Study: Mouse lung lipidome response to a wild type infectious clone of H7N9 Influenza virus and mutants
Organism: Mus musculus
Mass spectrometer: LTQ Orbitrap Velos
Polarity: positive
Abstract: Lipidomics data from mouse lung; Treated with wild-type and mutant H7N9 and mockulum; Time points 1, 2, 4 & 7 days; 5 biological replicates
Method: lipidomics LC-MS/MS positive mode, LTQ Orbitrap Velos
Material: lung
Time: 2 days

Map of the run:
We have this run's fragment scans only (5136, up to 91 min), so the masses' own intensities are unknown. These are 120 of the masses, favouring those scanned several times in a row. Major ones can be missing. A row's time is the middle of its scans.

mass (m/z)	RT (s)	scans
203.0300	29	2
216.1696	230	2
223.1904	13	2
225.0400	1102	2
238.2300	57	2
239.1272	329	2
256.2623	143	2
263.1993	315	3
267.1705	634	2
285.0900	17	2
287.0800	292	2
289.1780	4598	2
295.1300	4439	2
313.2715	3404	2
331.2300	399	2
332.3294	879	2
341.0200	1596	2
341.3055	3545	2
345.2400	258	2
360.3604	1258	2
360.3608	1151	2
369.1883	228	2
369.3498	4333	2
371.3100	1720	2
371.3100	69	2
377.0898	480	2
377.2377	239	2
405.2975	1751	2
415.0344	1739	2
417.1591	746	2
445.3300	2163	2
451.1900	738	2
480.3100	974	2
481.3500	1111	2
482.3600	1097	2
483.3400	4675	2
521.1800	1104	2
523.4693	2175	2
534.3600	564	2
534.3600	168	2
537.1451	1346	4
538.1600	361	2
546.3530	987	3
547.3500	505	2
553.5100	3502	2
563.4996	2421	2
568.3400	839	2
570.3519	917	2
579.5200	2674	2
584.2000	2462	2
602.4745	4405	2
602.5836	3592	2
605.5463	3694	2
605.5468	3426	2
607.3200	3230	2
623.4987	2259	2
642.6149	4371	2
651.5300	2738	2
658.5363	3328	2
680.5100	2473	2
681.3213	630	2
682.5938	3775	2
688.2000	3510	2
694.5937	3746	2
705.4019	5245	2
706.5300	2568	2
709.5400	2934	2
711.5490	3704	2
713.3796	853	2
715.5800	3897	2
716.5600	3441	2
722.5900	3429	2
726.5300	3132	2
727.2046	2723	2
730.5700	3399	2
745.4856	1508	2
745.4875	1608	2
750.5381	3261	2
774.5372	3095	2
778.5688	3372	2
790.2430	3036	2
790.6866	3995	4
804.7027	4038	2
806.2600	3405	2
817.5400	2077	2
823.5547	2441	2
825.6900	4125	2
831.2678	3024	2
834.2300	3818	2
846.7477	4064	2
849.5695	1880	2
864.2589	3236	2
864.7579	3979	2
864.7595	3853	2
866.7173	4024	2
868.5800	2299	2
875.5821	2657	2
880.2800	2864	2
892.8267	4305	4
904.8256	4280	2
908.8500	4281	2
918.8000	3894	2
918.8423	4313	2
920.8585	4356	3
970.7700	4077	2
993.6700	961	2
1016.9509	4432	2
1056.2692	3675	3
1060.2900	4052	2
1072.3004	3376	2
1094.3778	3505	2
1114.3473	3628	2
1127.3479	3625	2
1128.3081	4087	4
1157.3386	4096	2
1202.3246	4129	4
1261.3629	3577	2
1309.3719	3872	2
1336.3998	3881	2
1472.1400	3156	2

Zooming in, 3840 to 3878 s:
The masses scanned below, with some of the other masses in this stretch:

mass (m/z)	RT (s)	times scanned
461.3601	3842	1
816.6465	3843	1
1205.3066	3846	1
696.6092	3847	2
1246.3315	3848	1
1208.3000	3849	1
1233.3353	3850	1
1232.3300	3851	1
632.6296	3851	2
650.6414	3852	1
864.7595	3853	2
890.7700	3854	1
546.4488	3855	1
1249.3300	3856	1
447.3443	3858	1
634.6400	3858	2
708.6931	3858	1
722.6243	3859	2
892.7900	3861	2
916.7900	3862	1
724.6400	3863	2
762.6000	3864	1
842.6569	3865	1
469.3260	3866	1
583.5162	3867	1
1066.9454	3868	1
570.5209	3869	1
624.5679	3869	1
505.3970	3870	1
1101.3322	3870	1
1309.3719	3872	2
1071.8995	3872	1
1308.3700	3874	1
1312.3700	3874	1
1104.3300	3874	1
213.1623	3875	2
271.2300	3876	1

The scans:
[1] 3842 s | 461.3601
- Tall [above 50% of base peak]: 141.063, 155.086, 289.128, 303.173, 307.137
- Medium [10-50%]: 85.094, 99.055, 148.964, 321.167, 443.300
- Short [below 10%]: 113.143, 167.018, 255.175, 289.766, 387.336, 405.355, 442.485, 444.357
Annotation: The ion is C29H49O4+. A better scan would help confirm this. Much of the strong signal is not assigned to this ion.

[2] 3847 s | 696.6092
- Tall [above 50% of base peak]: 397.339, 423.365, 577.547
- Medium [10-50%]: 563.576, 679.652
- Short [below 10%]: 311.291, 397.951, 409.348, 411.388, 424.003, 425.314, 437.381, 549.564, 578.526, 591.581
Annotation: The ion is C42H82NO6+. A better scan would help confirm this.

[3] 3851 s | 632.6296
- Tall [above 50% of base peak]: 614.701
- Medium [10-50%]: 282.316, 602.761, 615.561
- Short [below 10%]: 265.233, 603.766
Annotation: Best ion formula, uncertain: C42H82NO2+. A better scan would help confirm this. Much of the strong signal is not assigned to this ion.

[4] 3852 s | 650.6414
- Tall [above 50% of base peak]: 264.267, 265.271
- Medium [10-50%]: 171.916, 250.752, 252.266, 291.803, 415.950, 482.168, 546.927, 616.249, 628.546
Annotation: Probably Cer 42:1;O2, C42H83NO3, as [M+H]+. Much of the strong signal is not assigned to this ion.

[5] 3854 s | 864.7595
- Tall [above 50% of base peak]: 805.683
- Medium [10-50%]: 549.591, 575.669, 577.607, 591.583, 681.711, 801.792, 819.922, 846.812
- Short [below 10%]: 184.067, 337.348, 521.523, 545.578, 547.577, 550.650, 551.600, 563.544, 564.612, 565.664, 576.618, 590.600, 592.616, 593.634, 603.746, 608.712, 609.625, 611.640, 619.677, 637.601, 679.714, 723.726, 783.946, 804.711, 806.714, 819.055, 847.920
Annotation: Best ion formula, uncertain: C53H102NO7+. Another ion of the same compound would help confirm this.

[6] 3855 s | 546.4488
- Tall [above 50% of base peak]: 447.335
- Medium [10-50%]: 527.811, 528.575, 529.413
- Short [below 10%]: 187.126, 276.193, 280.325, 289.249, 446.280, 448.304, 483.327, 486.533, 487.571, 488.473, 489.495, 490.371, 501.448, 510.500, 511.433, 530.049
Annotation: Best ion formula, uncertain: C34H60NO4+. A better scan would help confirm this.

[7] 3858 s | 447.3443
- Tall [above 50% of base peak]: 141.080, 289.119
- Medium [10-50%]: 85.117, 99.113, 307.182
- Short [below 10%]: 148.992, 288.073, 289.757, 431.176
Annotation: Best ion formula, uncertain: C28H47O4+. A better scan would help confirm this. Much of the strong signal is not assigned to this ion.

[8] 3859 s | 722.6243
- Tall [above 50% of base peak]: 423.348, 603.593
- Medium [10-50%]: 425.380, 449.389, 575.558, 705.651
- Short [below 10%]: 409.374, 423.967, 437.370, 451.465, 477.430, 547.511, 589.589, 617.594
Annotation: The ion is C44H84NO6+. A better scan would help confirm this.

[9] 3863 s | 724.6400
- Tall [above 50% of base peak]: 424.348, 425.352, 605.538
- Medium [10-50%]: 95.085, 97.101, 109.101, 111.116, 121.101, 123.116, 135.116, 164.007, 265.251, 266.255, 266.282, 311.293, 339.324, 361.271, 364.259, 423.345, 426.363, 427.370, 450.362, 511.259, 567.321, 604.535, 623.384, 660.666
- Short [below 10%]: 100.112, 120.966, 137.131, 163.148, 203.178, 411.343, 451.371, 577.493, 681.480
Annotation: Best ion formula, uncertain: C44H86NO6+.

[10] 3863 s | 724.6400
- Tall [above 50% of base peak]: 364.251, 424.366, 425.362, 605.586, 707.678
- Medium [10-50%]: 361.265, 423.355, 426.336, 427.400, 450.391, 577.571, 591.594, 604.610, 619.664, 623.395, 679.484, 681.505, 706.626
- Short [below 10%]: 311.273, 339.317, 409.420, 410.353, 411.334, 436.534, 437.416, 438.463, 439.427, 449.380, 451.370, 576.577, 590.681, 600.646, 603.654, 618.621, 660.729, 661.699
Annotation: Best ion formula, uncertain: C44H86NO6+.

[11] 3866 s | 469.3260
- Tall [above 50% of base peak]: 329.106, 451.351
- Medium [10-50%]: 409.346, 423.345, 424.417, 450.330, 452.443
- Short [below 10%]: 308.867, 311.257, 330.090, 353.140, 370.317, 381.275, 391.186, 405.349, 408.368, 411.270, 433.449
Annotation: Best ion formula, uncertain: C28H46NaO4+. Another ion of the same compound would help confirm this.

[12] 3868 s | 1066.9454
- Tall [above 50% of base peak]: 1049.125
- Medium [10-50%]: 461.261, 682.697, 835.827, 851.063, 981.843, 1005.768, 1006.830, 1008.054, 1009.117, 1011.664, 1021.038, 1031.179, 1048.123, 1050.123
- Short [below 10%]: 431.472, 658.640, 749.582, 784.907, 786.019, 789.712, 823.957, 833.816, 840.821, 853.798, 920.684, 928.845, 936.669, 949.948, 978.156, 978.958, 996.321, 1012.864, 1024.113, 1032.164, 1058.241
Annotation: Best ion formula, uncertain: C72H124NO4+. Another ion of the same compound would help confirm this.

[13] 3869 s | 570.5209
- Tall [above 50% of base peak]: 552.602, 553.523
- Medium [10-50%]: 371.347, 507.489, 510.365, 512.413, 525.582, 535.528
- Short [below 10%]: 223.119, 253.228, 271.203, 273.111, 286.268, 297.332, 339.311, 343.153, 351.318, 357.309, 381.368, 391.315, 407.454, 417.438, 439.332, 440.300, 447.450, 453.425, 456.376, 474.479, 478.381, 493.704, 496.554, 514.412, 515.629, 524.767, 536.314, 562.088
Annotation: Best ion formula, uncertain: C38H68NO2+. A better scan would help confirm this.

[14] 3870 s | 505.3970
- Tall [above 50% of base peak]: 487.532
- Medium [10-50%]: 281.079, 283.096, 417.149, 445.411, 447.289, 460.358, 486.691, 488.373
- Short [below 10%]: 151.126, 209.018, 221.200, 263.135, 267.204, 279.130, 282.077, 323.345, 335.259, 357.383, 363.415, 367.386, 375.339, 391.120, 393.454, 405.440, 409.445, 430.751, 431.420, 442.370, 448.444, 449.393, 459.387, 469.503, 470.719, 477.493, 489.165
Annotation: Best ion formula, uncertain: C30H53N2O4+. Much of the strong signal is not assigned to this ion.

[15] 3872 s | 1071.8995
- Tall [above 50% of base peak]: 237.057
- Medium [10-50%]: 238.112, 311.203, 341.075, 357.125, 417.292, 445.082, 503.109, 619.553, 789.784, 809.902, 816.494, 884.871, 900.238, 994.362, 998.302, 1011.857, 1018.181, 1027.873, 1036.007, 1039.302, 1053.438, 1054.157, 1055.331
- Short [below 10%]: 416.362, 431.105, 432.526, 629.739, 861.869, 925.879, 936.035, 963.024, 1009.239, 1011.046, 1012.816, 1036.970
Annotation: Best ion formula, uncertain: C72H120NaO4+. Another ion of the same compound would help confirm this. Much of the strong signal is not assigned to this ion.

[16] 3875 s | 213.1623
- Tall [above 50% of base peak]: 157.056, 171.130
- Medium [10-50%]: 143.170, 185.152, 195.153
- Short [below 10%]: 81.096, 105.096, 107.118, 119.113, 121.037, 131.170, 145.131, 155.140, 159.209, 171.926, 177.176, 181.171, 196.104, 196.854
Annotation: The ion is C16H21+. A better scan would help confirm this. Much of the strong signal is not assigned to this ion.

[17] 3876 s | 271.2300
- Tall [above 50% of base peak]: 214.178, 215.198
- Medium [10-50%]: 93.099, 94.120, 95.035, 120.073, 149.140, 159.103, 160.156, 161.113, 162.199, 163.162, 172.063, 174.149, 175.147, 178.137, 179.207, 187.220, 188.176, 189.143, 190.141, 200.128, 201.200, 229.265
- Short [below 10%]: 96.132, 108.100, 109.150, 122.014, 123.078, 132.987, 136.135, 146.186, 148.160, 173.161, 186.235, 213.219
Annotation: No confident formula. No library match.

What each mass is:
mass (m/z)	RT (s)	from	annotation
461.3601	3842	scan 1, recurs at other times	probably C29H49O4+ (the spectrum may be mixed) (perhaps background, or a peak's tail)
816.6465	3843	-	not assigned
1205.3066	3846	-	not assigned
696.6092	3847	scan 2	probably C42H82NO6+
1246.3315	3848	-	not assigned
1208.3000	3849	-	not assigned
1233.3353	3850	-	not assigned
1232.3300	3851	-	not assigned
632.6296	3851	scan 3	tentatively C42H82NO2+ (the spectrum may be mixed)
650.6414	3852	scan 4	likely Cer 42:1;O2, C42H83NO3 [M+H]+ (the spectrum may be mixed)
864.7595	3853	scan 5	tentatively C53H102NO7+
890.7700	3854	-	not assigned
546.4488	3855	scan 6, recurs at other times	tentatively C34H60NO4+ (perhaps background, or a peak's tail)
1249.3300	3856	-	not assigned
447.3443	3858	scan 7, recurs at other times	tentatively C28H47O4+ (the spectrum may be mixed) (perhaps background, or a peak's tail)
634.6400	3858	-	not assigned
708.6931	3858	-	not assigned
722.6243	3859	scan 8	probably C44H84NO6+
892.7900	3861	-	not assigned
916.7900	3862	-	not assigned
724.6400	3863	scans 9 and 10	tentatively C44H86NO6+
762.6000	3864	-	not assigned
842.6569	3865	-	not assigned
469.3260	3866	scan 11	tentatively C28H46NaO4+
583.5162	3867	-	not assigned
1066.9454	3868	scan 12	tentatively C72H124NO4+
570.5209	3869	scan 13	tentatively C38H68NO2+
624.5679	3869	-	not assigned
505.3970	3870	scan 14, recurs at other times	tentatively C30H53N2O4+ (the spectrum may be mixed) (perhaps background, or a peak's tail)
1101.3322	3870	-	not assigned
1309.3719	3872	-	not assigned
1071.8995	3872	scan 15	tentatively C72H120NaO4+ (the spectrum may be mixed)
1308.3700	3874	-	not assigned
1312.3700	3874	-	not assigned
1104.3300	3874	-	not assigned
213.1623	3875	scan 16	probably C16H21+ (the spectrum may be mixed)
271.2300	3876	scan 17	not assigned